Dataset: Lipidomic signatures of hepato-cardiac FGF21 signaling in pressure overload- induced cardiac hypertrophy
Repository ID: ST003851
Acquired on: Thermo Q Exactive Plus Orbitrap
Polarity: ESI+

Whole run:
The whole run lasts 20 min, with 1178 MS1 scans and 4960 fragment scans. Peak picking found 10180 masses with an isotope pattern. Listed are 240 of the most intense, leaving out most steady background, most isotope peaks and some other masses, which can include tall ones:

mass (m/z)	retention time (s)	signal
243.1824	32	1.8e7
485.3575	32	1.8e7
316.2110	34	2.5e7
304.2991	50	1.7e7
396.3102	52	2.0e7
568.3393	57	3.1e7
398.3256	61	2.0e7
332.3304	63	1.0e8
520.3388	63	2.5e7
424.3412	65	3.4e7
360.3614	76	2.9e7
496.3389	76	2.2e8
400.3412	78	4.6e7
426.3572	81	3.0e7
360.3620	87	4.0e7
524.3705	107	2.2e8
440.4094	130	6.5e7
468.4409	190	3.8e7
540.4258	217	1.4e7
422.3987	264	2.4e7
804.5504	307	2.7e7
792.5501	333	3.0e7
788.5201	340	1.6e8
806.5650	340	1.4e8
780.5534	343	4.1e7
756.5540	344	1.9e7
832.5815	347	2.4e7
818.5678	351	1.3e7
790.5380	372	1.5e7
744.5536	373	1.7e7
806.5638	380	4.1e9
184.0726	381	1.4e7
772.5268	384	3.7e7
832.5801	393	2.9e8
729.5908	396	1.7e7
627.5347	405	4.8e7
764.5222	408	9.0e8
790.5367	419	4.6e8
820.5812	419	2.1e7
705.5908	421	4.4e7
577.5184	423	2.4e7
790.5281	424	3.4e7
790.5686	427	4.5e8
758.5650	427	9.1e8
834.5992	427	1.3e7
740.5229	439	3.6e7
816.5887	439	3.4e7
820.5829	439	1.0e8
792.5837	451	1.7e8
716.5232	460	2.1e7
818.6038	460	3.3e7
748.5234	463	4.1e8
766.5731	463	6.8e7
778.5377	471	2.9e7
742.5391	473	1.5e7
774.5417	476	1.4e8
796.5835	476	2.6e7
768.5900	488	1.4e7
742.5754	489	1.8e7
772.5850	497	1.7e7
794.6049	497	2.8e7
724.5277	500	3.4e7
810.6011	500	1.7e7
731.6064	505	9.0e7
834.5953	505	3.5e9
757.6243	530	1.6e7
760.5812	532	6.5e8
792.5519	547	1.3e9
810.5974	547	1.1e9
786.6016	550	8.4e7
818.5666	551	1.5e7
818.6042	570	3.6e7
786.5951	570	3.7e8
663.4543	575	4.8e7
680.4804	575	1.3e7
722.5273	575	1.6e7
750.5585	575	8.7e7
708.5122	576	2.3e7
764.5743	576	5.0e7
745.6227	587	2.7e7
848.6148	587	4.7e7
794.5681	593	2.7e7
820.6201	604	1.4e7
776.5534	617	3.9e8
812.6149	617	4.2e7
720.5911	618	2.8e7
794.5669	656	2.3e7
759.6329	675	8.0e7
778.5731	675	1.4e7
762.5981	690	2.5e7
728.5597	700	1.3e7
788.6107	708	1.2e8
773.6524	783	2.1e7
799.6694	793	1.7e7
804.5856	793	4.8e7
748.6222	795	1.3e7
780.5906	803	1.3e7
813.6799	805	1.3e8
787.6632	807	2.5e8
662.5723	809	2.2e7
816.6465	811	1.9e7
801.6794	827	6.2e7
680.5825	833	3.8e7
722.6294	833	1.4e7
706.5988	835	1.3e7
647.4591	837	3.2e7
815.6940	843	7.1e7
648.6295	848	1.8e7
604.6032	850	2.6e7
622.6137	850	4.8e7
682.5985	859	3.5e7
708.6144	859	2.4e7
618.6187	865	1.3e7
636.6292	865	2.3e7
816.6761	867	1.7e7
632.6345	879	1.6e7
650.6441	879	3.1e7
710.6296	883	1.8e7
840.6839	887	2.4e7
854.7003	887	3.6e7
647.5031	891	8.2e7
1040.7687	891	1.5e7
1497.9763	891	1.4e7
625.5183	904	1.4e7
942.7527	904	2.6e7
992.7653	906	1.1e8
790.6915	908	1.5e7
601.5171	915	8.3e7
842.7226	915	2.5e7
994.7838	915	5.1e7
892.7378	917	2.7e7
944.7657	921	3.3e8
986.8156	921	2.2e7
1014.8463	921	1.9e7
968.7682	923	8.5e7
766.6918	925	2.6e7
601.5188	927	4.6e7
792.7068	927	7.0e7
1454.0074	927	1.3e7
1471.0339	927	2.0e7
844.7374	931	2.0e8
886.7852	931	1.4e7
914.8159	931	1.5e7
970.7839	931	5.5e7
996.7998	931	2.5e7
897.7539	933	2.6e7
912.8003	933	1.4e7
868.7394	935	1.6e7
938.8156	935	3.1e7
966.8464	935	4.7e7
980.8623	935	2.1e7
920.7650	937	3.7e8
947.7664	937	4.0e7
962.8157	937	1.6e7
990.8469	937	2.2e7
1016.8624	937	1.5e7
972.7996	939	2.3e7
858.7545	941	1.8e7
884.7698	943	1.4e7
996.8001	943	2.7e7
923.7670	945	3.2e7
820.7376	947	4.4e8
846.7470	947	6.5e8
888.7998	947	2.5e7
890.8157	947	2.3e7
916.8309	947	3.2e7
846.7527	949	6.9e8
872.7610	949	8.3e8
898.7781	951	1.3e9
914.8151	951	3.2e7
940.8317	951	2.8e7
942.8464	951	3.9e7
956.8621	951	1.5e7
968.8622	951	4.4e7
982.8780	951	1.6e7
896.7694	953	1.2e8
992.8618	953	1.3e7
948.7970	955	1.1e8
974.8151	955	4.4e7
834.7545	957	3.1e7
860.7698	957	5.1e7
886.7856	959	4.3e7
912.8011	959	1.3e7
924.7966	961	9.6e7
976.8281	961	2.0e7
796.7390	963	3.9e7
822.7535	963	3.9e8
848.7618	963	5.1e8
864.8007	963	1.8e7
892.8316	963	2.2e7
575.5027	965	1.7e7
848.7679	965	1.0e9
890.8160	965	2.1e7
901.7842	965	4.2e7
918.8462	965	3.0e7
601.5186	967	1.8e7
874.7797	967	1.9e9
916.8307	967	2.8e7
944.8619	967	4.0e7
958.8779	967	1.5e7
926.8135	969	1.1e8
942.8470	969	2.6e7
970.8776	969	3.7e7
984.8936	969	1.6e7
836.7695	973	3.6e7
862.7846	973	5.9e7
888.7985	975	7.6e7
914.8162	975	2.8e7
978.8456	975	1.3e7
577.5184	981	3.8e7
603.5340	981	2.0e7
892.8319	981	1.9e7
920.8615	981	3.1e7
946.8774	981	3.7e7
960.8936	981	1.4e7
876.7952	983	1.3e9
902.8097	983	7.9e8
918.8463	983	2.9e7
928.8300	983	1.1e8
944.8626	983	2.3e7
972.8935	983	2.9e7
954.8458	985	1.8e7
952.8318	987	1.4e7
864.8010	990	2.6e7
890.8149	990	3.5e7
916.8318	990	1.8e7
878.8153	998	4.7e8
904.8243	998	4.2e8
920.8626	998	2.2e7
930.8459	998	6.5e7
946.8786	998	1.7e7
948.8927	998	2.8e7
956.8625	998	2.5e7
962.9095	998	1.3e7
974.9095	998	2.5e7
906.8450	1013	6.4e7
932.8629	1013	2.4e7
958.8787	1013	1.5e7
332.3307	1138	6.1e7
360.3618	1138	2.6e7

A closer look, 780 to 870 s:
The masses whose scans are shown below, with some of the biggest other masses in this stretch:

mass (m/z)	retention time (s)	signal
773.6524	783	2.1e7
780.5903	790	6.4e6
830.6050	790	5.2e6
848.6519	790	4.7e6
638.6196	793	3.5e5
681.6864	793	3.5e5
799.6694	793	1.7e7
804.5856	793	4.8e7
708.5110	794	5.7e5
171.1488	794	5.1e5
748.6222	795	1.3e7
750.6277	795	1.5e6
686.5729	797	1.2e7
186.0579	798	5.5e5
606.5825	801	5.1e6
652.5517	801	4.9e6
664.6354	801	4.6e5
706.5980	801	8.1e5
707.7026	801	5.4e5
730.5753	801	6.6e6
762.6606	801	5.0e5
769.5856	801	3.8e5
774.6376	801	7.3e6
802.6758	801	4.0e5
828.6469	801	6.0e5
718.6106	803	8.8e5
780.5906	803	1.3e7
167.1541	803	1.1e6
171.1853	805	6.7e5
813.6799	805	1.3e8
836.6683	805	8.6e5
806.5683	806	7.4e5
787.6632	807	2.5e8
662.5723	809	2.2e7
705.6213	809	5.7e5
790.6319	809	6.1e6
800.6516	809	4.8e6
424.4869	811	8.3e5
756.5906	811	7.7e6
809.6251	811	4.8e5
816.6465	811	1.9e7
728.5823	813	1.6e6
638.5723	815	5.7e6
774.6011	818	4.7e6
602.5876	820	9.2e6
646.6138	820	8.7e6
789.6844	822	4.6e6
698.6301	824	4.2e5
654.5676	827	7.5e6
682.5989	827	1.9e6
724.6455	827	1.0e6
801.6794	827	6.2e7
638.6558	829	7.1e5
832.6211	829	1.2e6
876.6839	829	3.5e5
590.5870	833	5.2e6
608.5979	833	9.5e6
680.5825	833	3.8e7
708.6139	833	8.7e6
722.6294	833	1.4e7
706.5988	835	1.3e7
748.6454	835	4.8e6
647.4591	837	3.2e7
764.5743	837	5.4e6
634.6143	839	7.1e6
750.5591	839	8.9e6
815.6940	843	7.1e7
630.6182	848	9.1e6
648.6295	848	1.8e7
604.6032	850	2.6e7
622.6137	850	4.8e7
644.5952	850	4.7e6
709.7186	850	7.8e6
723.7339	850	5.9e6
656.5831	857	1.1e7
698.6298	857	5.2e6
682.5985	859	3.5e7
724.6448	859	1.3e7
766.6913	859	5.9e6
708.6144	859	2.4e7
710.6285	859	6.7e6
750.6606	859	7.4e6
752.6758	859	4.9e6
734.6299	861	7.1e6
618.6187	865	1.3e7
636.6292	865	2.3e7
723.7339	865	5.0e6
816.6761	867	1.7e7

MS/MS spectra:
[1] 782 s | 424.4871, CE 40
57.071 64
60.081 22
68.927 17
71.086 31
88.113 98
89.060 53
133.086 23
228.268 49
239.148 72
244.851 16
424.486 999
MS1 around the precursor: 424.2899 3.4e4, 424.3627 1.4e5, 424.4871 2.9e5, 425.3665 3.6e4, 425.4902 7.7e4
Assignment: The ion is C29H62N+. A better scan would help confirm this.

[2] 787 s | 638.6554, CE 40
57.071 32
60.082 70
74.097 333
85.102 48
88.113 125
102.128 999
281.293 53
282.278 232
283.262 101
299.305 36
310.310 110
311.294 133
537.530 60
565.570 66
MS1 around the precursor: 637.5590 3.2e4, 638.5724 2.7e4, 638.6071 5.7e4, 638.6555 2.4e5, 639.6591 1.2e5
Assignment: Small ions: 102.128 C6H16N+, 88.113 C5H14N+, 74.097 C4H12N+, 60.082 C3H10N+. Tentative formulas, best first: C45H84N+ 0.23. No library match.

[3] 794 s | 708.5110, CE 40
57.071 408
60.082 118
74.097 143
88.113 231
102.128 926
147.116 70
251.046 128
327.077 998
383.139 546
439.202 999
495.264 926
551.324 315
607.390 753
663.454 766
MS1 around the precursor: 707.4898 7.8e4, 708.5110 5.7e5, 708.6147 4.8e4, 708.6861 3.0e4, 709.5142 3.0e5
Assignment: Mass differences fit C2H7N to 663.454. Small ions: 102.128 C6H16N+, 88.113 C5H14N+, 74.097 C4H12N+, 60.082 C3H10N+, 57.071 C4H9+. No formula scored well. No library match.

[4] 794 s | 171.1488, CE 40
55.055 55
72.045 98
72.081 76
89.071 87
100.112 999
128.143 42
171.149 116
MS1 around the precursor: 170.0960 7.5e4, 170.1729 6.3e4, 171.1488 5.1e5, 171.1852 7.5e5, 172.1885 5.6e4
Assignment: Ion C9H19N2O+, likely [M+H]+ of C9H18N2O; structure open. The spectrum may be mixed.
Peak assignments: 55.055: C4H7+; 72.045: C3H6NO+; 72.081: C4H10N+; 89.071: C3H9N2O+; 100.112: C6H14N+; 128.143: C8H18N+; 171.149: precursor
Chance of each structure for C9H18N2O [M+H]+: 2-amino-N-cyclohexylpropanamide, CC(N)C(=O)NC1CCCCC1 (21%); not listed (79%)

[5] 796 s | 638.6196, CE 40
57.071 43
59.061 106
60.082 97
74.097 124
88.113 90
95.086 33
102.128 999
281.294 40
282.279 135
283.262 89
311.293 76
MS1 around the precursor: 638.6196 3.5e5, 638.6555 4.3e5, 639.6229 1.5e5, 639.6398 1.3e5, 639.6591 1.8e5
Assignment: Small ions: 102.128 C6H16N+, 88.113 C5H14N+, 74.097 C4H12N+, 60.082 C3H10N+, 59.061 C2H7N2+. Tentative formulas, best first: C44H80NO+ 0.26. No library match. The spectrum may be mixed.

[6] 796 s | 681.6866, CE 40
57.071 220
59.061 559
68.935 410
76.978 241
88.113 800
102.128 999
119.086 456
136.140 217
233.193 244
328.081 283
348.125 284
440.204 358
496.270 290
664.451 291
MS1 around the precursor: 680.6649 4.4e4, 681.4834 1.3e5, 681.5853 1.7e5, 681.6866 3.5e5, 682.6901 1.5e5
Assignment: Small ions: 119.086 C9H11+, 102.128 C6H16N+, 88.113 C5H14N+, 59.061 C2H7N2+, 57.071 C4H9+. Tentative formulas, best first: C43H89N2O3+ 0.33. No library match.

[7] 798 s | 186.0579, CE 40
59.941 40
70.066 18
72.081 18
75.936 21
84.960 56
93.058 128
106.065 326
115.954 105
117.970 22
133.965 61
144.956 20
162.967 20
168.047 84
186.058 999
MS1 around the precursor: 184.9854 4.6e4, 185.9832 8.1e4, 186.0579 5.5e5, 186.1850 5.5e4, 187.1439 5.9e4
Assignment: Ion formula probably C8H12NO2S+. The call may need more than this one scan.
Peak assignments: 70.066: C4H8N+; 72.081: C4H10N+; 93.058: C6H7N+•; 106.065: C7H8N+; 168.047: C8H10NOS+; 186.058: precursor

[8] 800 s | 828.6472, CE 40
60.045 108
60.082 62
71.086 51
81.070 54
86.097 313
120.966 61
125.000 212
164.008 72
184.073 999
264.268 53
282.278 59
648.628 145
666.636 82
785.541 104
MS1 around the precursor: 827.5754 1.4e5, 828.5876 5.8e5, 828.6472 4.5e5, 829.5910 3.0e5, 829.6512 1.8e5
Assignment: Small ions: 86.097 C5H12N+, 81.070 C6H9+, 71.086 C5H11+, 60.082 C3H10N+, 60.045 C2H6NO+. No formula scored well. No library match. The spectrum may be mixed.

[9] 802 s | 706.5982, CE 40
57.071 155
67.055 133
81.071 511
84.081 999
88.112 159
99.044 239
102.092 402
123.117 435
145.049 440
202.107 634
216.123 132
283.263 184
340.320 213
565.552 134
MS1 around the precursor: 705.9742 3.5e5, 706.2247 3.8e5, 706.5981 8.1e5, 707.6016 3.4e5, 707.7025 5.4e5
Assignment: Ion formula probably C43H80NO6+. The call may need more than this one scan. The spectrum may be mixed.
Peak assignments: 57.071: C4H9+; 67.055: C5H7+; 81.071: C6H9+; 99.044: C5H7O2+; 123.117: C9H15+; 145.049: C6H9O4+; 202.107: C9H16NO4+; 216.123: C10H18NO4+; 283.263: C18H35O2+

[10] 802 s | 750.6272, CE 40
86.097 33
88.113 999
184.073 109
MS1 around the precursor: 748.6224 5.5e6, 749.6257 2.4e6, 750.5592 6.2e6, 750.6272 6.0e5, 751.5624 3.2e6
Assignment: Tentatively the lipid PC O-34:0 (C42H86NO7P, [M+H]+). What was isolated is the M+2 isotope of that ion. The spectrum may be mixed.

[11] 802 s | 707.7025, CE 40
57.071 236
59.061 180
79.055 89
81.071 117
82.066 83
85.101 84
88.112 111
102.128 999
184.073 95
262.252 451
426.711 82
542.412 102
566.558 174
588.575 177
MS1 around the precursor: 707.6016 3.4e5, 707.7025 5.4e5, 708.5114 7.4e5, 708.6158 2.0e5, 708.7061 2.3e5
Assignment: Small ions: 102.128 C6H16N+, 88.112 C5H14N+, 85.101 C6H13+, 82.066 C5H8N+, 81.071 C6H9+, 79.055 C6H7+, 59.061 C2H7N2+, 57.071 C4H9+. Tentative formulas, best first: C45H91N2O3+ 0.35. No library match.

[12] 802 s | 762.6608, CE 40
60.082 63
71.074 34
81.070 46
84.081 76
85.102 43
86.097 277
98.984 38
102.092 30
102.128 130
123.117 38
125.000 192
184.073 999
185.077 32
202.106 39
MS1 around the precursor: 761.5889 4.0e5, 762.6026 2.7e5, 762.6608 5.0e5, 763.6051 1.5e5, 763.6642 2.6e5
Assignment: Small ions: 102.128 C6H16N+, 86.097 C5H12N+, 84.081 C5H10N+, 60.082 C3H10N+. No formula scored well. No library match.

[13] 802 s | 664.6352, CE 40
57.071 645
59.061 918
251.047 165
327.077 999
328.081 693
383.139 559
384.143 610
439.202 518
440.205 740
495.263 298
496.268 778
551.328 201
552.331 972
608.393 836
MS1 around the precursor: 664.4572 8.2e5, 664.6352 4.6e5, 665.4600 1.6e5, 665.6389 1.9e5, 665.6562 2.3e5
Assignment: Small ions: 59.061 C2H7N2+, 57.071 C4H9+. No formula scored well. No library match. The spectrum may be mixed.

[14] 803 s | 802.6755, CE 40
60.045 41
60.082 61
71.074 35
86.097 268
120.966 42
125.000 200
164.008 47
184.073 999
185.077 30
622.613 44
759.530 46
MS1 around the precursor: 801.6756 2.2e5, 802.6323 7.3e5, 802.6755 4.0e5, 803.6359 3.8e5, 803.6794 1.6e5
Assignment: Small ions: 86.097 C5H12N+, 60.082 C3H10N+. No formula scored well. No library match. The spectrum may be mixed.

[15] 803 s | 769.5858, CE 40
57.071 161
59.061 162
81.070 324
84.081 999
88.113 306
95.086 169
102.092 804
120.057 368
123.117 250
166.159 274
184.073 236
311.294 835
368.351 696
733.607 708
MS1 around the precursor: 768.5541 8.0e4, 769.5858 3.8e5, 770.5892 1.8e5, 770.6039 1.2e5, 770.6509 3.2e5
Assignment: Small ions: 123.117 C9H15+, 95.086 C7H11+, 88.113 C5H14N+, 84.081 C5H10N+, 81.070 C6H9+, 59.061 C2H7N2+, 57.071 C4H9+. Often a marker: 84.081 (lysine or pipecolate immonium); isomers are possible. No formula scored well. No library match.

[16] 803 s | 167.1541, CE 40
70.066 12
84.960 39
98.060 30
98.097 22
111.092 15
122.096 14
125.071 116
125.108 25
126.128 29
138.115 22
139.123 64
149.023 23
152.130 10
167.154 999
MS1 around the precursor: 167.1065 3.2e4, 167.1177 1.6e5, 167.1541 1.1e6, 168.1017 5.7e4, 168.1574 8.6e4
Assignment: Ion formula probably C10H19N2+.

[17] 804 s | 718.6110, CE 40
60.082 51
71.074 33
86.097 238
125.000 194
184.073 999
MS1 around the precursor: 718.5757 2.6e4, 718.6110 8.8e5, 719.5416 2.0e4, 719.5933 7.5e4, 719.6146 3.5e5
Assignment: Ion formula probably C41H85NO6P+.
Peak assignments: 60.082: C3H10N+; 86.097: C5H12N+; 125.000: C2H6O4P+; 184.073: C5H15NO4P+

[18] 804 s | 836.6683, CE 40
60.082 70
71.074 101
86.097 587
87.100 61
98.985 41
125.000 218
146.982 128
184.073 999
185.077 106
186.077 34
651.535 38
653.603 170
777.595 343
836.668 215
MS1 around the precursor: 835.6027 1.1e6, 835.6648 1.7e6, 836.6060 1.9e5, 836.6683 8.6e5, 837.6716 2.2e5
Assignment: Ion formula probably C47H93N2NaO6P+. What was isolated is the M+1 isotope of that ion.

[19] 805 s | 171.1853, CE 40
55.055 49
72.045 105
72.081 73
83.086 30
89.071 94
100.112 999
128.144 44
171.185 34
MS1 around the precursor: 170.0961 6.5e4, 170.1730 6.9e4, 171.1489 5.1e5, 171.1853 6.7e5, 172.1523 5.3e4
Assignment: Ion C10H23N2+, likely [M+H]+ of C10H22N2; structure open.
Peak assignments: 55.055: C4H7+; 72.081: C4H10N+; 100.112: C6H14N+; 128.144: C8H18N+; 171.185: precursor

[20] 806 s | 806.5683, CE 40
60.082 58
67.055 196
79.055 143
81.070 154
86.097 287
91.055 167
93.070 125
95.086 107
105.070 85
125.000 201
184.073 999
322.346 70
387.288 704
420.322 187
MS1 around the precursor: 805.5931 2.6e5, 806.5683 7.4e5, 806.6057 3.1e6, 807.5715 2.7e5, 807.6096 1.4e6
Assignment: Ion C46H81NO8P+, likely [M+H]+ of C46H80NO8P; structure open. The spectrum may be mixed.
Peak assignments: 60.082: C3H10N+; 67.055: C5H7+; 79.055: C6H7+; 81.070: C6H9+; 86.097: C5H12N+; 91.055: C7H7+; 93.070: C7H9+; 95.086: C7H11+; 105.070: C8H9+; 125.000: C2H6O4P+; 184.073: C5H15NO4P+; 322.346: C22H44N+; 387.288: C25H39O3+; 420.322: C26H44O4+•

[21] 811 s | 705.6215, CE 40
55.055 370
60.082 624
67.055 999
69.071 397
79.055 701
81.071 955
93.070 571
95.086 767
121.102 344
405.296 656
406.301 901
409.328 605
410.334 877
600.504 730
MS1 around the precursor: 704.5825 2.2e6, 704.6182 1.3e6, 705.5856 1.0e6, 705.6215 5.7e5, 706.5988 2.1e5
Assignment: Small ions: 121.102 C9H13+, 95.086 C7H11+, 93.070 C7H9+, 81.071 C6H9+, 79.055 C6H7+, 69.071 C5H9+, 67.055 C5H7+, 60.082 C3H10N+, 55.055 C4H7+. No formula scored well. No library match. The spectrum may be mixed.

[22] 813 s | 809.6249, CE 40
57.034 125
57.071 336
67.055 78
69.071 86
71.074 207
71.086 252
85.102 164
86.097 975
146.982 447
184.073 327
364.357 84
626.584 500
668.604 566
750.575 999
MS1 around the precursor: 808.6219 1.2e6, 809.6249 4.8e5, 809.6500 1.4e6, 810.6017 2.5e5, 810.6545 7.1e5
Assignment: Small ions: 86.097 C5H12N+, 85.102 C6H13+, 71.086 C5H11+, 69.071 C5H9+, 67.055 C5H7+, 57.071 C4H9+, 57.034 C3H5O+. No formula scored well. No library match. The spectrum may be mixed.

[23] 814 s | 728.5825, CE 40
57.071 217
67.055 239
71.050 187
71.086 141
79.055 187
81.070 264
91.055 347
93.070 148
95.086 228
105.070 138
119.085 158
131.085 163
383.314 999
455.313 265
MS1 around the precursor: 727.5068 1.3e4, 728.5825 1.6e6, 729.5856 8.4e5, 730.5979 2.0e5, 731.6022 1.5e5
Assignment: Ion formula probably C45H78NO6+.
Peak assignments: 57.071: C4H9+; 67.055: C5H7+; 71.050: C4H7O+; 71.086: C5H11+; 79.055: C6H7+; 81.070: C6H9+; 91.055: C7H7+; 93.070: C7H9+; 95.086: C7H11+; 105.070: C8H9+; 119.085: C9H11+; 131.085: C10H11+; 383.314: C23H43O4+

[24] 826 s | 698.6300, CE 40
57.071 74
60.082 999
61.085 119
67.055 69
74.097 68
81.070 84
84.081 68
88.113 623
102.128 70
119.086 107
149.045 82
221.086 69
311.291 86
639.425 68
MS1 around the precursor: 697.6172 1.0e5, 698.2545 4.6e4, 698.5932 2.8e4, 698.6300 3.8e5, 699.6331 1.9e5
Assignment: Tentative formulas, best first: C42H84NO6+ 0.72. Assuming C42H84NO6+: assigned ions: 149.045 C5H9O5+, 119.086 C9H11+, 81.070 C6H9+, 67.055 C5H7+, 57.071 C4H9+. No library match.

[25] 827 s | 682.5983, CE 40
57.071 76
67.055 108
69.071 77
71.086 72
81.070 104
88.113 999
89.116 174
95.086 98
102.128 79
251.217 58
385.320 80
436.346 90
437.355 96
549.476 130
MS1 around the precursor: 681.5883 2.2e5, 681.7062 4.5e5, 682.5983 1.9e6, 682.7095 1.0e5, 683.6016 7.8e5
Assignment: Small ions: 102.128 C6H16N+, 95.086 C7H11+, 88.113 C5H14N+, 81.070 C6H9+, 71.086 C5H11+, 69.071 C5H9+, 67.055 C5H7+, 57.071 C4H9+. No formula scored well. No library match.

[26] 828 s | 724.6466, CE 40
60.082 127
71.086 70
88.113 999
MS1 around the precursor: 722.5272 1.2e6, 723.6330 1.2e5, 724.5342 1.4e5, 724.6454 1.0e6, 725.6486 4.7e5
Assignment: Small ions: 88.113 C5H14N+, 71.086 C5H11+, 60.082 C3H10N+. Tentative formulas, best first: C44H86NO6+ 0.68. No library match.

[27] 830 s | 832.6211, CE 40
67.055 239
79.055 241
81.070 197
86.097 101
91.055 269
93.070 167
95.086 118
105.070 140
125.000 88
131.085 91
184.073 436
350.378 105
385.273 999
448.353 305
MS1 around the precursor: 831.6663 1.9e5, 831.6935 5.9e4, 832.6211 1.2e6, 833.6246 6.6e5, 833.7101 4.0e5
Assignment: The ion is C49H87NO7P+.
Peak assignments: 67.055: C5H7+; 79.055: C6H7+; 81.070: C6H9+; 86.097: C5H12N+; 91.055: C7H7+; 93.070: C7H9+; 95.086: C7H11+; 105.070: C8H9+; 125.000: C2H6O4P+; 131.085: C10H11+; 184.073: C5H15NO4P+; 350.378: C24H48N+

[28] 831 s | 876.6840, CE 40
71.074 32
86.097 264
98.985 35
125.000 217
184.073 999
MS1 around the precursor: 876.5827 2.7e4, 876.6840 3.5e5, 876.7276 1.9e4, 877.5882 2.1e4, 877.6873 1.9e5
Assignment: ether phosphatidylcholine; PC O-44:6; C52H94NO7P; [M+H]+.
Peak assignments: 86.097: C5H12N+; 125.000: C2H6O4P+; 184.073: C5H15NO4P+

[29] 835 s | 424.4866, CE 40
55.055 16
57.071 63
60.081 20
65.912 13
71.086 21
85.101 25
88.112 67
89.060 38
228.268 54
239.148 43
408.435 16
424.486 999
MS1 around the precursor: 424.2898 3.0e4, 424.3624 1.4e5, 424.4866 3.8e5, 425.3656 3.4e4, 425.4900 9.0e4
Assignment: The ion is C29H62N+. A better scan would help confirm this.
Peak assignments: 55.055: C4H7+; 57.071: C4H9+; 60.081: C3H10N+; 71.086: C5H11+; 85.101: C6H13+; 88.112: C5H14N+; 228.268: C15H34N+; 424.486: precursor
Chance of each structure: N-methyl-N-tetradecyltetradecan-1-amine, CCCCCCCCCCCCCCN(C)CCCCCCCCCCCCCC as [M+H]+ (9%); butyl-didodecyl-methylazanium, CCCCCCCCCCCC[N+](C)(CCCC)CCCCCCCCCCCC as [M]+ (6%); CCCCCCCCCCCCCC[N+](C)(CCCC)CCCCCCCCCC as [M]+ (in silico) (4%); dimethyl-tetradecyl-tridecylazanium, CCCCCCCCCCCCCC[N+](C)(C)CCCCCCCCCCCCC as [M]+ (4%); not listed (77%)

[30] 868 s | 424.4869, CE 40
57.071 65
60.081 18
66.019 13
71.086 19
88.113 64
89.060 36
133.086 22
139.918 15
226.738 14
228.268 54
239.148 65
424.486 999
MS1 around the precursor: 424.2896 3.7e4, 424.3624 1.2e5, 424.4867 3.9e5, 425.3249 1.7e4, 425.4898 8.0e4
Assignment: Small ions: 89.060 C4H9O2+, 88.113 C5H14N+, 71.086 C5H11+, 60.081 C3H10N+, 57.071 C4H9+. Often a marker: 89.060 (polyethylene glycol unit); isomers are possible. No formula scored well. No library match.

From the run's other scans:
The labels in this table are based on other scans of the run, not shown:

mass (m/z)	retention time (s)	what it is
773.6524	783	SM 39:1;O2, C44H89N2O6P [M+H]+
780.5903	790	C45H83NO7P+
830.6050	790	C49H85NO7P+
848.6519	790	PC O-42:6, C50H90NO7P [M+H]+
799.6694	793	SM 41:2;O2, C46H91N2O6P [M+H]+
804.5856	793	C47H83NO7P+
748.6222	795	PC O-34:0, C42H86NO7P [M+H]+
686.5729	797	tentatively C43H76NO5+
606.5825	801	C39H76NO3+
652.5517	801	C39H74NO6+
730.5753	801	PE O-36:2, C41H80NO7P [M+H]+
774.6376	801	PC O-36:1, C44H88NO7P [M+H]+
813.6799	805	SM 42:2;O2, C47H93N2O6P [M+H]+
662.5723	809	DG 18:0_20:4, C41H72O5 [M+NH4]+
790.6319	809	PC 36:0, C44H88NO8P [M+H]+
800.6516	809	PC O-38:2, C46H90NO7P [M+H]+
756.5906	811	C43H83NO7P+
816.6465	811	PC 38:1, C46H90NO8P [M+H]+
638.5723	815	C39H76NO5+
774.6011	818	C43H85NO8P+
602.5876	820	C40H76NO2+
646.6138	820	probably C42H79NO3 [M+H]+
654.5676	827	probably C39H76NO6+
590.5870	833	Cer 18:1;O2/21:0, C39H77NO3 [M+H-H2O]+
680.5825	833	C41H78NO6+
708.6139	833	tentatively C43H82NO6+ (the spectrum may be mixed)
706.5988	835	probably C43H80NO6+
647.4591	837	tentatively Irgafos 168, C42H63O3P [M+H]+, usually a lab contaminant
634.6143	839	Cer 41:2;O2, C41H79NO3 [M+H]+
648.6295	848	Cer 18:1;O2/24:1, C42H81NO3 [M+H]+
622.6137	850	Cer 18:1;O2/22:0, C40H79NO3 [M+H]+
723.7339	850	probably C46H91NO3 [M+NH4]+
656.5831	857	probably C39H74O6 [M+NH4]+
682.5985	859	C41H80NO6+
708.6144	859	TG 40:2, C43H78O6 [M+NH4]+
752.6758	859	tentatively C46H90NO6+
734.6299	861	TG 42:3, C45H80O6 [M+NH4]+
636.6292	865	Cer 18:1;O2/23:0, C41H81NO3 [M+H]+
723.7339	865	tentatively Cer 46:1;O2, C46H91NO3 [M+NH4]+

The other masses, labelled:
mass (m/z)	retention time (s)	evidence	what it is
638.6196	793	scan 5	no label
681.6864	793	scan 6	no label
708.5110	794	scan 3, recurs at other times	no label (perhaps background, or a peak's tail)
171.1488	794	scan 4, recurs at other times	probably C9H18N2O [M+H]+ (the spectrum may be mixed) (perhaps background, or a peak's tail)
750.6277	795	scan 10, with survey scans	probably an isotope peak of 748.6222
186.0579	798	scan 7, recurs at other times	tentatively C8H12NO2S+ (perhaps background, or a peak's tail)
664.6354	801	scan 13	no label
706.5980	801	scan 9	tentatively C43H80NO6+ (the spectrum may be mixed)
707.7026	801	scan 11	no label
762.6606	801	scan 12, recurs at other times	no label (perhaps background, or a peak's tail)
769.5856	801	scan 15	no label
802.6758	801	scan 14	no label
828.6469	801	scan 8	no label
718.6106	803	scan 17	tentatively C41H85NO6P+
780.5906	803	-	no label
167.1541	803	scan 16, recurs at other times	tentatively C10H19N2+ (perhaps background, or a peak's tail)
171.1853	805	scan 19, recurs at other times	probably C10H22N2 [M+H]+ (perhaps background, or a peak's tail)
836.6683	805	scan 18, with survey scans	probably an isotope peak of 835.6645
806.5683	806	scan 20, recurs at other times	probably C46H80NO8P [M+H]+ (the spectrum may be mixed) (perhaps background, or a peak's tail)
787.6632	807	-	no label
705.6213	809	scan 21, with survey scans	probably an isotope peak of 704.6178
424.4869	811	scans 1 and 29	probably C29H62N+
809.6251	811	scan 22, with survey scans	probably an isotope peak of 808.6220
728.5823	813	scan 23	tentatively C45H78NO6+
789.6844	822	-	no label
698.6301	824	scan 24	no label
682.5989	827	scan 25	no label
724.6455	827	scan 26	no label
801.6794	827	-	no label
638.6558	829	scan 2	no label
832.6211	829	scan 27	C49H87NO7P+
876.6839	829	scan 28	PC O-44:6, C52H94NO7P [M+H]+
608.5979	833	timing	probably [M+H]+ of the molecule that gives 590.5870 (Cer 18:1;O2/21:0)
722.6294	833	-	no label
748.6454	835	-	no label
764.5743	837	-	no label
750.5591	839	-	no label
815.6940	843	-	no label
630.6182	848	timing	probably [M+H-H2O]+ of the molecule that gives 648.6295 (Cer 18:1;O2/24:1)
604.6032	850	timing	probably [M+H-H2O]+ of the molecule that gives 622.6137 (Cer 18:1;O2/22:0)
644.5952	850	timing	probably [M+Na]+ of the molecule that gives 622.6137 (Cer 18:1;O2/22:0)
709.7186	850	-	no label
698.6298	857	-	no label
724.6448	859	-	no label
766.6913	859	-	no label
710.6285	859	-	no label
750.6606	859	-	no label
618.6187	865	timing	probably [M+H-H2O]+ of the molecule that gives 636.6292 (Cer 18:1;O2/23:0)
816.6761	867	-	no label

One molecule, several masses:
- At 833 s, 2 masses probably come from one molecule, Cer 18:1;O2/21:0 (C39H77NO3): 590.5870 [M+H-H2O]+ and 608.5979 [M+H]+.
- At 848 s, 2 masses probably come from one molecule, Cer 18:1;O2/24:1 (C42H81NO3): 648.6295 [M+H]+ and 630.6182 [M+H-H2O]+.
- At 850 s, 3 masses probably come from one molecule, Cer 18:1;O2/22:0 (C40H79NO3): 622.6137 [M+H]+, 644.5952 [M+Na]+ and 604.6032 [M+H-H2O]+.
- At 865 s, 2 masses probably come from one molecule, Cer 18:1;O2/23:0 (C41H81NO3): 636.6292 [M+H]+ and 618.6187 [M+H-H2O]+.